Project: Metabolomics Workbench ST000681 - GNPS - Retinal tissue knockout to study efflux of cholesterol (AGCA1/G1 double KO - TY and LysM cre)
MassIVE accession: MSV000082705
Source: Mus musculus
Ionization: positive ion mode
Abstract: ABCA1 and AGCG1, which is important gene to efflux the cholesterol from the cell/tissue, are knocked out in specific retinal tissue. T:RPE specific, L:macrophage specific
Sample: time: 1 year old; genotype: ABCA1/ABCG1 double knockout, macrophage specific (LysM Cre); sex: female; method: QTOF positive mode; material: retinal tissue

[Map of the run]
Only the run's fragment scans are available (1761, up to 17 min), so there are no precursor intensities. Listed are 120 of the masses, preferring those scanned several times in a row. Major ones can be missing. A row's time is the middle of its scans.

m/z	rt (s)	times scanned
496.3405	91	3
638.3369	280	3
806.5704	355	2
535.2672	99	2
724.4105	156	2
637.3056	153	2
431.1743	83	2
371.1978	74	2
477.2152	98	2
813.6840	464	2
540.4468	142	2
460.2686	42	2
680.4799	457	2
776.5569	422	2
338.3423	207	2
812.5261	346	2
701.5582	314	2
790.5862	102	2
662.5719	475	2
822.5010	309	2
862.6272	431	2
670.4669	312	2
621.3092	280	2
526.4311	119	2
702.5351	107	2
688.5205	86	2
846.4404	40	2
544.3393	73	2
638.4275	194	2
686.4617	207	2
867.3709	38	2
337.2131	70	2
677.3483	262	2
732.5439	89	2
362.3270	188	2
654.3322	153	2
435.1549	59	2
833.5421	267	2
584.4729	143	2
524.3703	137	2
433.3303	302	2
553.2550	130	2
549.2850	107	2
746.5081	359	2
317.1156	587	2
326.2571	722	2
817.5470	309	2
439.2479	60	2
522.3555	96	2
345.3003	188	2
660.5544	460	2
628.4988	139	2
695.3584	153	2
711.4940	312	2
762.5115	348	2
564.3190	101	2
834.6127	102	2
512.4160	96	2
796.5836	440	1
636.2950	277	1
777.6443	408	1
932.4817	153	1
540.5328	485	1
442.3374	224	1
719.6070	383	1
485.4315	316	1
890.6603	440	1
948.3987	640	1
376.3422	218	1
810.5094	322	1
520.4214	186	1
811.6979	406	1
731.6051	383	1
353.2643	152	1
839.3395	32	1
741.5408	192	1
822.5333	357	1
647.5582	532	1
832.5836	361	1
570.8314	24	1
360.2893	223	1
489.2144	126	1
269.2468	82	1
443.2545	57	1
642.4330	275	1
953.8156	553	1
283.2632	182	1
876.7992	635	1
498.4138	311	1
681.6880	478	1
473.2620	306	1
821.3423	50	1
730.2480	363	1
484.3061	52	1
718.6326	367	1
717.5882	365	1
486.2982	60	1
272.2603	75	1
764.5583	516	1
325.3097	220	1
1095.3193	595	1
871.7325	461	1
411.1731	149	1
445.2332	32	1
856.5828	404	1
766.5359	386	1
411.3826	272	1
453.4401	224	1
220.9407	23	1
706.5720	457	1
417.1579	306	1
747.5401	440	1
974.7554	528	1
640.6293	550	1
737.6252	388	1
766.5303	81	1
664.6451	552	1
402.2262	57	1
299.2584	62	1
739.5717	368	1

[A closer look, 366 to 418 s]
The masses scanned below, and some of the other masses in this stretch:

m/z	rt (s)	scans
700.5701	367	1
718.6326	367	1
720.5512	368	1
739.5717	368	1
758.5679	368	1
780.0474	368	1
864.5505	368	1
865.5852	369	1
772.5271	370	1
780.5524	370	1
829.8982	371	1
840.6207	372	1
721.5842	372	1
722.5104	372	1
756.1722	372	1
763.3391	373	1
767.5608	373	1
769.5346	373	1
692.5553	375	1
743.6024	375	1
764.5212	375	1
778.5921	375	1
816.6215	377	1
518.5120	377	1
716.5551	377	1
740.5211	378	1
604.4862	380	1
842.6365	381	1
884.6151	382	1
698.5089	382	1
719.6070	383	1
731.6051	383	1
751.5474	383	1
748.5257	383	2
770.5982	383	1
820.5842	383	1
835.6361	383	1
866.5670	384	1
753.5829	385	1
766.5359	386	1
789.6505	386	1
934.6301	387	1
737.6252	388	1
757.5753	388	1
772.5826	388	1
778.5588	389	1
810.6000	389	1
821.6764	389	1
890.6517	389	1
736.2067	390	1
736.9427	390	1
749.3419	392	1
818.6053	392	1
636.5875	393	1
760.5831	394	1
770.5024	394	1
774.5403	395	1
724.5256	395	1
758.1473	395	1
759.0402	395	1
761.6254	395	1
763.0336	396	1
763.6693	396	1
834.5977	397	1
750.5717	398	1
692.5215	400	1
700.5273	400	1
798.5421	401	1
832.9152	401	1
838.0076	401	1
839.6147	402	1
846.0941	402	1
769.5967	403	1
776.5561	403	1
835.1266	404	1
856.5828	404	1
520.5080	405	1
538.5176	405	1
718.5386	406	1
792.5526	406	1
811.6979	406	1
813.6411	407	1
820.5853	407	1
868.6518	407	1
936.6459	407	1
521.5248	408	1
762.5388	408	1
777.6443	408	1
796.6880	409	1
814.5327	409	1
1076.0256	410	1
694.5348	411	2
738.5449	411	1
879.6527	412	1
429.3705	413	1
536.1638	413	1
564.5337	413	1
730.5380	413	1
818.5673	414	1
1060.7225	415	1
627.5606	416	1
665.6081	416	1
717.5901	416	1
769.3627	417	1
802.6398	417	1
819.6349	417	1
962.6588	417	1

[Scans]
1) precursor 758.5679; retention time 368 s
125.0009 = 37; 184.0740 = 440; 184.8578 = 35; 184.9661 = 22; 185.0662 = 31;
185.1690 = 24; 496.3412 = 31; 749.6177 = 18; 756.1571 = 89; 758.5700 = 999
Lipid: PC 34:2 (C42H80NO8P, [M+H]+).
Fragment ions: 125.0009: C2H6O4P+; 184.0740: C5H15NO4P+; 496.3412: C24H51NO7P+; 758.5700: precursor

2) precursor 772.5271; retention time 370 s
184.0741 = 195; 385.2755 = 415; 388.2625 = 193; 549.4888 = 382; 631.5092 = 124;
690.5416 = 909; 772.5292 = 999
The ion is C45H75NO7P+. Estimated probability 0.99.
Fragment ions: 184.0741: C5H15NO4P+; 385.2755: C25H37O3+; 549.4888: C35H65O4+; 631.5092: C43H67O3+; 772.5292: precursor

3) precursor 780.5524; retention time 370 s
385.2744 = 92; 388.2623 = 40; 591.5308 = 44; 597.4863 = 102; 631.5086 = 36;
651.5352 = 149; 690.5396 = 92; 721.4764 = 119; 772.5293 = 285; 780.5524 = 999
Comes out with scan 1, and the two masses fit one molecule, C42H80NO8P, as [M+H]+ there and [M+Na]+ here. So this ion is probably C42H80NNaO8P+.
Fragment ions: 721.4764: C39H71NaO8P+; 780.5524: precursor

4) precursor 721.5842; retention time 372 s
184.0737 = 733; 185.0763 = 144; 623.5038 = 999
Tentative composition C39H82N2O7P+. Estimated probability 0.81.
Fragment ions: 184.0737: C5H15NO4P+; 623.5038: C34H72O7P+

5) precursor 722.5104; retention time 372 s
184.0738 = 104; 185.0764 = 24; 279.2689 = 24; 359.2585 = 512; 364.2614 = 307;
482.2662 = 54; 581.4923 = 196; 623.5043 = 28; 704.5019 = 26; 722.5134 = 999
The ion is C41H73NO7P+. Estimated probability 1.00.
Fragment ions: 184.0738: C5H15NO4P+; 279.2689: C19H35O+; 359.2585: C23H35O3+; 364.2614: C18H39NO4P+; 482.2662: C25H41NO6P+; 623.5043: C41H67O4+; 704.5019: C41H71NO6P+; 722.5134: precursor

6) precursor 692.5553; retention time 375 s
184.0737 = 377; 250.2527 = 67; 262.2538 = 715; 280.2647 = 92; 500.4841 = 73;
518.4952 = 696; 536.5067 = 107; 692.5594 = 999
Level 3: PC O-30:0 | C38H78NO7P | [M+H]+.
Fragment ions: 184.0737: C5H15NO4P+; 250.2527: C17H32N+; 262.2538: C18H32N+; 280.2647: C18H34NO+; 536.5067: C34H66NO3+; 692.5594: precursor

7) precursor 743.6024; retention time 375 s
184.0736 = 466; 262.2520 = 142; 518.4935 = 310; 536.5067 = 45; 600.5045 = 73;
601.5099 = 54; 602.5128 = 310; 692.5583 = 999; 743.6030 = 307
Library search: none. Tentative formulas, best first: C42H84N2O6P+, score 0.19.

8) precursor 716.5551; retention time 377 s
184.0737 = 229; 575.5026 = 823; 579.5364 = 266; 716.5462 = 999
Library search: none. Tentative formulas, best first: C40H79NO7P+, score 0.25.

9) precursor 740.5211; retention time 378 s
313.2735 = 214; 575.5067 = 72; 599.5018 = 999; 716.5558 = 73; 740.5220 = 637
Lipid: PE 36:4 (C41H74NO8P, [M+H]+).
Fragment ions: 313.2735: C19H37O3+; 575.5067: C37H67O4+; 599.5018: C39H67O4+; 740.5220: precursor

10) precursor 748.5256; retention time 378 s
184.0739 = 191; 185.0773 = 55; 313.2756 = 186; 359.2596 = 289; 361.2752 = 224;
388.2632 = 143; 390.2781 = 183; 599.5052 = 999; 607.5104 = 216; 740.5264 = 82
The ion is C43H75NO7P+. Estimated probability 0.98.
Fragment ions: 184.0739: C5H15NO4P+; 313.2756: C19H37O3+; 359.2596: C23H35O3+; 361.2752: C23H37O3+; 599.5052: C39H67O4+; 607.5104: C41H67O3+

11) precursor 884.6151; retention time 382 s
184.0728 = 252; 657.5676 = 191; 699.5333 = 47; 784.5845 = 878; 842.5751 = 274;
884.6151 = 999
A weak lead: PC 44:9, C52H86NO8P, [M+H]+. Estimated probability 0.65.
Fragment ions: 184.0728: C5H15NO4P+; 842.5751: C49H81NO8P+; 884.6151: precursor

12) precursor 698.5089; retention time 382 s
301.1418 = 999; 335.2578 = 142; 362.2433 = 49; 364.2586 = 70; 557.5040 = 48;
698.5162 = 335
Tentative composition C39H73NO7P+. This scan alone may not settle the call. Estimated probability 0.87.
Fragment ions: 301.1418: C11H26O7P+; 335.2578: C21H35O3+; 557.5040: C34H70O3P+; 698.5162: precursor

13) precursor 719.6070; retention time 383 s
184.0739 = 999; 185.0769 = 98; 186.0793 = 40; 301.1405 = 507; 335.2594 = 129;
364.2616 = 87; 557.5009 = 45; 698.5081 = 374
SM 35:0;O2, C40H83N2O6P, [M+H]+; sphingomyelin by its class-specific fragments.
Fragment ions: 184.0739: C5H15NO4P+; 335.2594: C21H35O3+; 364.2616: C18H39NO4P+

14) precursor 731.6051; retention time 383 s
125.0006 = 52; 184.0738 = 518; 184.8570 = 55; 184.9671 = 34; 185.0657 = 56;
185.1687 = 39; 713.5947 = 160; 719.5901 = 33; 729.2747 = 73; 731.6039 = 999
Fragments are those of a sphingomyelin. Mass fits SM 36:1;O2, C41H83N2O6P, as [M+H]+.
Fragment ions: 125.0006: C2H6O4P+; 184.0738: C5H15NO4P+; 713.5947: C41H82N2O5P+; 731.6039: precursor

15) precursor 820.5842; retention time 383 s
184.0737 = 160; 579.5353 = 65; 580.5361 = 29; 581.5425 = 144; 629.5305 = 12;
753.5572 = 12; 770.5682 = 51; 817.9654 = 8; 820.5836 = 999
Tentative composition C47H83NO8P+. Estimated probability 0.82.
Fragment ions: 184.0737: C5H15NO4P+; 579.5353: C37H71O4+; 770.5682: C43H81NO8P+; 820.5836: precursor

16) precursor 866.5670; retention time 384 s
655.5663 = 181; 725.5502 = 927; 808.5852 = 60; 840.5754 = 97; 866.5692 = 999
PE 46:11, C51H80NO8P, [M+H]+; phosphatidylethanolamine by its class-specific fragments.
Fragment ions: 655.5663: C43H75O4+; 866.5692: precursor

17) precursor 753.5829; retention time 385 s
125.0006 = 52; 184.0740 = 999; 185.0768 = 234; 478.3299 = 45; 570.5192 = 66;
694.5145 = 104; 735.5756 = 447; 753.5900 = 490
Elutes with scan 14, and together they fit one molecule, C41H83N2O6P, as [M+H]+ there and [M+Na]+ here. Going by this scan only: Likely formula C43H81N2O6P ([M+H]+, ion C43H82N2O6P+). Estimated probability 0.73.
Fragment ions: 125.0006: C2H6O4P+; 184.0740: C5H15NO4P+; 478.3299: C24H49NO6P+; 694.5145: C40H73NO6P+; 753.5900: precursor

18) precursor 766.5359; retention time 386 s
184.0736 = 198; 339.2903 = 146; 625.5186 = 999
The ion is C43H77NO8P+.

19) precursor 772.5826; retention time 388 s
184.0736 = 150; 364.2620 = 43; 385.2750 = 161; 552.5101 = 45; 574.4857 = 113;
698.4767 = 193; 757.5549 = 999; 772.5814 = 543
Tentative composition C43H83NO8P+. This scan alone may not settle the call.

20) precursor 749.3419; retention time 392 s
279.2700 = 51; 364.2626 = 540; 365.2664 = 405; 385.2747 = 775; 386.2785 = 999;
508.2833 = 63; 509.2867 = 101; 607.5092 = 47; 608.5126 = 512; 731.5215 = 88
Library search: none. No confident formula.

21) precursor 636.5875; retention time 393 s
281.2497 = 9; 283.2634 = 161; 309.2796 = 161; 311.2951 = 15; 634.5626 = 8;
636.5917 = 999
Likely formula C40H78NO4 ([M]+, ion C40H78NO4+). Estimated probability 0.86.
Fragment ions: 281.2497: C18H33O2+; 283.2634: C18H35O2+; 309.2796: C20H37O2+; 311.2951: C20H39O2+; 636.5917: precursor
Candidates for C40H78NO4 [M]+, with the chance of each: CCCCCCCCC=CCCCCCCCC(=O)OCC[N+](C)(C)CCOC(=O)CCCCCCCCCCCCCCC (in silico): 21%; none of these: 79%

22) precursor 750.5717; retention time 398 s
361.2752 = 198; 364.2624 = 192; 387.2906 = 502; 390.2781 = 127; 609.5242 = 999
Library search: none. Tentative formulas, best first: C42H82NNaO6P+, score 0.11.

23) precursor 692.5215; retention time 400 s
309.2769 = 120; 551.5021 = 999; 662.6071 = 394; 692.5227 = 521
PE 32:0, C37H74NO8P, [M+H]+; phosphatidylethanolamine by its class-specific fragments.
Fragment ions: 551.5021: C35H67O4+; 692.5227: precursor

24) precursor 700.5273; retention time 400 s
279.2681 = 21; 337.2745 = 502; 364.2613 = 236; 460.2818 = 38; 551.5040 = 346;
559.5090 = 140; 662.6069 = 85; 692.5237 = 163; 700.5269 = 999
Likely formula C39H74NO7P ([M+H]+, ion C39H75NO7P+). Estimated probability 0.99.
Fragment ions: 279.2681: C19H35O+; 337.2745: C21H37O3+; 364.2613: C18H39NO4P+; 460.2818: C23H43NO6P+; 551.5040: C35H67O4+; 559.5090: C37H67O3+; 700.5269: precursor

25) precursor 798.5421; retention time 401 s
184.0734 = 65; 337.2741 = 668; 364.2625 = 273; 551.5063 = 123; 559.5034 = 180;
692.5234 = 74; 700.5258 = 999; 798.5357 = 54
Tentative composition C45H78NNaO7P+. This ion alone may not settle the call. Estimated probability 0.71.
Fragment ions: 551.5063: C35H67O4+; 798.5357: precursor

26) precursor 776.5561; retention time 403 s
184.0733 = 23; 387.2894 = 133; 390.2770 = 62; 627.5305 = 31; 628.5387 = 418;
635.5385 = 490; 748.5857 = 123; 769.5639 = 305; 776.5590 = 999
The ion is C45H79NO7P+.

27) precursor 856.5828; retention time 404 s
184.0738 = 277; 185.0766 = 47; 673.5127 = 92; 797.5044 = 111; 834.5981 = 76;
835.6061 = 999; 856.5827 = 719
Tentative composition C48H84NNaO8P+. This scan alone may not settle the call.

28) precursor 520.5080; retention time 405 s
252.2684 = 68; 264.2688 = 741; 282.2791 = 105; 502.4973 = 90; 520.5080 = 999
The ion is C34H66NO2+. Estimated probability 1.00. Class: Sphingolipids.
Fragment ions: 252.2684: C17H34N+; 264.2688: C18H34N+; 282.2791: C18H36NO+; 502.4973: C34H64NO+; 520.5080: precursor

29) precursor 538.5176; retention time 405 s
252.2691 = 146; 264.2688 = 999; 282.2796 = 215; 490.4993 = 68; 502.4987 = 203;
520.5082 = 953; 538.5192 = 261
Level 3: Cer 18:1;O2/16:0 | C34H67NO3 | [M+H]+.
Fragment ions: 252.2691: C17H34N+; 264.2688: C18H34N+; 282.2796: C18H36NO+; 490.4993: C33H64NO+; 502.4987: C34H64NO+; 520.5082: C34H66NO2+; 538.5192: precursor

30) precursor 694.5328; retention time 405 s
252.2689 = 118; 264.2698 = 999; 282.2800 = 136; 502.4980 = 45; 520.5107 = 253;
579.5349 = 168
Tentative composition C37H77NO8P+. This scan alone may not settle the call. Estimated probability 0.66.
Fragment ions: 252.2689: C17H34N+; 264.2698: C18H34N+; 282.2800: C18H36NO+; 502.4980: C34H64NO+; 520.5107: C34H66NO2+

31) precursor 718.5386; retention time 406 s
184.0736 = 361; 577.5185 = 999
The ion is C39H77NO8P+. Estimated probability 1.00. Class: Glycerophospholipids.
Fragment ions: 184.0736: C5H15NO4P+; 577.5185: C37H69O4+

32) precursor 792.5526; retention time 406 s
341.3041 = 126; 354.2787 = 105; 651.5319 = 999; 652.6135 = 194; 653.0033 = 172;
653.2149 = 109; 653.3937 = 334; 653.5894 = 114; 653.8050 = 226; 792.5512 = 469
Lipid: PE 40:6 (C45H78NO8P, [M+H]+).
Fragment ions: 341.3041: C21H41O3+; 653.5894: C44H77O3+; 792.5512: precursor

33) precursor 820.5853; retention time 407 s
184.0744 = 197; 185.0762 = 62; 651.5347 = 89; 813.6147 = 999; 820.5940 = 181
The ion is C47H83NO8P+. Some main peaks are unassigned, so the spectrum may be mixed.

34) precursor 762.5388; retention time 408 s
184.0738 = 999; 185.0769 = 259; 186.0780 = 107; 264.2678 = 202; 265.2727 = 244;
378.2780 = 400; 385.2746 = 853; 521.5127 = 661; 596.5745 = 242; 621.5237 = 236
Tentative composition C44H77NO7P+. Estimated probability 0.84. Class: Glycerophospholipids. This scan alone may not settle the call.
Fragment ions: 184.0738: C5H15NO4P+; 264.2678: C18H34N+; 521.5127: C38H65+

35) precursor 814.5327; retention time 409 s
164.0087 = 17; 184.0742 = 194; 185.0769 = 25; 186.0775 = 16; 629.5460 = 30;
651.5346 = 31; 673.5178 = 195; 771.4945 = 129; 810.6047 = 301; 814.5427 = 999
Elutes with scan 32, and the two masses fit one molecule, C45H78NO8P, as [M+H]+ there and [M+Na]+ here. That would make the ion C45H78NNaO8P+.
Fragment ions: 164.0087: C2H8NNaO4P+; 673.5178: C43H70NaO4+; 771.4945: C43H73NaO8P+; 814.5427: precursor

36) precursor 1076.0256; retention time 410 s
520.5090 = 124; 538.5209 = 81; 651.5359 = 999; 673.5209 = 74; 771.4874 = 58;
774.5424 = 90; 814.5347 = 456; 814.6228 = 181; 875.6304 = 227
Tentative composition C68H135N2O6+. This ion alone may not settle the call. Some main peaks are unassigned, so the spectrum may be mixed.

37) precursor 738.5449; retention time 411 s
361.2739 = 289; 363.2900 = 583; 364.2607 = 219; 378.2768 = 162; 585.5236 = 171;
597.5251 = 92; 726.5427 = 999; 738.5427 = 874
Likely formula C42H76NO7P ([M+H]+, ion C42H77NO7P+). Estimated probability 0.94.
Fragment ions: 361.2739: C23H37O3+; 363.2900: C23H39O3+; 364.2607: C18H39NO4P+; 378.2768: C19H41NO4P+; 585.5236: C39H69O3+; 597.5251: C40H69O3+; 738.5427: precursor

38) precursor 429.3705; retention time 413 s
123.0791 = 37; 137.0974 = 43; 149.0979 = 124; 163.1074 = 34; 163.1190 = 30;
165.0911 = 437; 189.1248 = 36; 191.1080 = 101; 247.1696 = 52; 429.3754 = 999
Tentative composition C29H49O2+. The call may need more than this one scan. Estimated probability 0.72.
Fragment ions: 137.0974: C9H13O+; 165.0911: C10H13O2+; 191.1080: C12H15O2+; 247.1696: C16H23O2+; 429.3754: precursor
Candidates for C29H48O2 [M+H]+, with the chance of each: CCC(CCC(C)C1CCC2C3C(=O)C=C4CC(O)CCC4(C)C3CCC12C)C(C)C: 22%; Stigmastane-3,6-dione, CCC(CCC(C)C1CCC2C3CC(=O)C4CC(=O)CCC4(C)C3CCC12C)C(C)C: 3%; CCC(CCC(C)C1CCC2C3C(C=O)=C4CC(O)CCC4(C)C3CCC12C)C(C)C: 3%; none of these: 72%

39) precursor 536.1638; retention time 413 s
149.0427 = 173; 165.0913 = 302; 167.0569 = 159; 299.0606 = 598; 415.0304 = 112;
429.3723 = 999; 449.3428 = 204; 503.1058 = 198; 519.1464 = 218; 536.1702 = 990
Reads as siloxane background ion. This scan alone may not settle the call. Estimated probability 0.93.

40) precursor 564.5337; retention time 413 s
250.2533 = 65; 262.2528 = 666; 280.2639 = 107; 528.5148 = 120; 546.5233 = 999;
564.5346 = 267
A weak lead: Cer 36:2;O2, C36H69NO3, [M+H]+. Estimated probability 0.58.
Fragment ions: 250.2533: C17H32N+; 262.2528: C18H32N+; 280.2639: C18H34NO+; 528.5148: C36H66NO+; 546.5233: C36H68NO2+; 564.5346: precursor

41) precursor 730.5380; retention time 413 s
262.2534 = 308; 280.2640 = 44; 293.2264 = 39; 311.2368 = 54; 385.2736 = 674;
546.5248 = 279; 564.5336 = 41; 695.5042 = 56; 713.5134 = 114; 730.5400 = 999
The ion is C47H72NO5+. This scan alone may not settle the call. Estimated probability 0.93.
Fragment ions: 262.2534: C18H32N+; 280.2640: C18H34NO+; 293.2264: C22H29+; 311.2368: C22H31O+; 385.2736: C25H37O3+; 695.5042: C47H67O4+; 713.5134: C47H69O5+; 730.5400: precursor

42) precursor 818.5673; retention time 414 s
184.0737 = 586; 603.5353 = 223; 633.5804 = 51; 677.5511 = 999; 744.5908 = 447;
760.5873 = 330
The ion is C47H81NO8P+. Estimated probability 0.92. Class: Glycerophospholipids.
Fragment ions: 184.0737: C5H15NO4P+; 603.5353: C39H71O4+; 633.5804: C41H77O4+; 677.5511: C45H73O4+

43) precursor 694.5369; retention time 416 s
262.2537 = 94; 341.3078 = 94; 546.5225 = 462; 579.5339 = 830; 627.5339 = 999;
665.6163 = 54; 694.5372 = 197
Tentative composition C37H77NO8P+.

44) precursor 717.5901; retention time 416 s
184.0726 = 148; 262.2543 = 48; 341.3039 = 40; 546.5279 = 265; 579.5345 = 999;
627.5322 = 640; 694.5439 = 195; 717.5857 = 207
Tentative composition C40H82N2O6P+.

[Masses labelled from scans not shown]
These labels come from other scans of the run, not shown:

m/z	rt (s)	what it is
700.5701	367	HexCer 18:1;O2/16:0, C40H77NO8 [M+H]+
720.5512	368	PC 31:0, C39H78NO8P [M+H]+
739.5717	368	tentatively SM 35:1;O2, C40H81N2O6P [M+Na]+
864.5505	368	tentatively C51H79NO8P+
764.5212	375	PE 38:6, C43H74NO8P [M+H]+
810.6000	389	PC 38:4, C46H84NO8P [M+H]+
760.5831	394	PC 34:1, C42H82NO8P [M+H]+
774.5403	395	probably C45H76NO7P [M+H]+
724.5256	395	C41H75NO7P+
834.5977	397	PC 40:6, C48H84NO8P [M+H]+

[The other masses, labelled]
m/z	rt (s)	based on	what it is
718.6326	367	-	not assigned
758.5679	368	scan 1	PC 34:2, C42H80NO8P [M+H]+
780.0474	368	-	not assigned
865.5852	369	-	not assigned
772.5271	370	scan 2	C45H75NO7P+
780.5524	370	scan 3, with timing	probably [M+Na]+ of the molecule that gives 758.5679 (PC 34:2)
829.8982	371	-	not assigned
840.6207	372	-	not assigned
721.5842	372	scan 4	tentatively C39H82N2O7P+
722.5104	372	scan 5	C41H73NO7P+
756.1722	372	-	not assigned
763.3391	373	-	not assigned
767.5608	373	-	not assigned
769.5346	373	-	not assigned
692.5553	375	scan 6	PC O-30:0, C38H78NO7P [M+H]+
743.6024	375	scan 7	not assigned
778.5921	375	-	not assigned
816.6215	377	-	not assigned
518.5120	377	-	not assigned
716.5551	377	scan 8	not assigned
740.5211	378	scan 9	PE 36:4, C41H74NO8P [M+H]+
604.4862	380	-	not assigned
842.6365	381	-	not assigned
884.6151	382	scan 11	tentatively PC 44:9, C52H86NO8P [M+H]+
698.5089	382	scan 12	tentatively C39H73NO7P+
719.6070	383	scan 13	SM 35:0;O2, C40H83N2O6P [M+H]+
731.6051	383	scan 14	SM 36:1;O2, C41H83N2O6P [M+H]+
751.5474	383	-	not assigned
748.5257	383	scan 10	C43H75NO7P+
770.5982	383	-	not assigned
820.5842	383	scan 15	tentatively C47H83NO8P+
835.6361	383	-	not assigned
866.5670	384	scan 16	PE 46:11, C51H80NO8P [M+H]+
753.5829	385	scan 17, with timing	probably C43H81N2O6P [M+H]+, though it may just be [M+Na]+ of the molecule that gives 731.6051 (SM 36:1;O2)
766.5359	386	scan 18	probably C43H77NO8P+
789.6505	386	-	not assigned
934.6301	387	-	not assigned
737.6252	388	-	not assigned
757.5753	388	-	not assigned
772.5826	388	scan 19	tentatively C43H83NO8P+
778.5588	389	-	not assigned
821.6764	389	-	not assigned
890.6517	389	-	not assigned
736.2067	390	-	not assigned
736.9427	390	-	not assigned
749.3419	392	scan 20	not assigned
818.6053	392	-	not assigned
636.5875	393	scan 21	probably C40H78NO4 [M]+
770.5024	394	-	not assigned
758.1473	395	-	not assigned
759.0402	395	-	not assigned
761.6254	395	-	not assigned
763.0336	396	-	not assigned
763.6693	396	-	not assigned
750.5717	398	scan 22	not assigned
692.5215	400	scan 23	PE 32:0, C37H74NO8P [M+H]+
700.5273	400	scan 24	probably C39H74NO7P [M+H]+
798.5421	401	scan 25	tentatively C45H78NNaO7P+
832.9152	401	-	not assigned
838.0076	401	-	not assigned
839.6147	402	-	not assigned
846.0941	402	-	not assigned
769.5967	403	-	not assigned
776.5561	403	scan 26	probably C45H79NO7P+
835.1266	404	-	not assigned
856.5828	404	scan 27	tentatively C48H84NNaO8P+
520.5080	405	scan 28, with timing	probably [M+H-H2O]+ of the molecule that gives 538.5176 (Cer 18:1;O2/16:0)
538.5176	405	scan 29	Cer 18:1;O2/16:0, C34H67NO3 [M+H]+
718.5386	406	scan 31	C39H77NO8P+
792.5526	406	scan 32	PE 40:6, C45H78NO8P [M+H]+
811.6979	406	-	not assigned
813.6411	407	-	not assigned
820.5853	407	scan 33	probably C47H83NO8P+ (the spectrum may be mixed)
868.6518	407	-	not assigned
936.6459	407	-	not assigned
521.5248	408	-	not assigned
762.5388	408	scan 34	tentatively C44H77NO7P+
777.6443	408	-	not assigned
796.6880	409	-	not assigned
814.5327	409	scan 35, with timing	probably [M+Na]+ of the molecule that gives 792.5526 (PE 40:6)
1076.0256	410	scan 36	tentatively C68H135N2O6+ (the spectrum may be mixed)
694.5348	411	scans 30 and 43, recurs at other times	tentatively C37H77NO8P+ (perhaps background, or a peak's tail)
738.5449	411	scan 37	probably C42H76NO7P [M+H]+
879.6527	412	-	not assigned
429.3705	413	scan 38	tentatively C29H49O2+
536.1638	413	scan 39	probably a siloxane background ion
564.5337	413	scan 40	tentatively Cer 36:2;O2, C36H69NO3 [M+H]+
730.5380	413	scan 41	probably C47H72NO5+
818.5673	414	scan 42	C47H81NO8P+
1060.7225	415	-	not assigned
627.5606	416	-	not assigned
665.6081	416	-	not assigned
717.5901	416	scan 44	tentatively C40H82N2O6P+
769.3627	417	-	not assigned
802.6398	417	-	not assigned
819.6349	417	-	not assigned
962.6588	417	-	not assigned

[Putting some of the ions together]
- At 368 s, 2 masses probably come from one molecule, PC 34:2 (C42H80NO8P): 758.5679 [M+H]+ and 780.5524 [M+Na]+.
- At 405 s, 2 masses probably come from one molecule, Cer 18:1;O2/16:0 (C34H67NO3): 538.5176 [M+H]+ and 520.5080 [M+H-H2O]+.
- At 406 s, 2 masses probably come from one molecule, PE 40:6 (C45H78NO8P): 792.5526 [M+H]+ and 814.5327 [M+Na]+.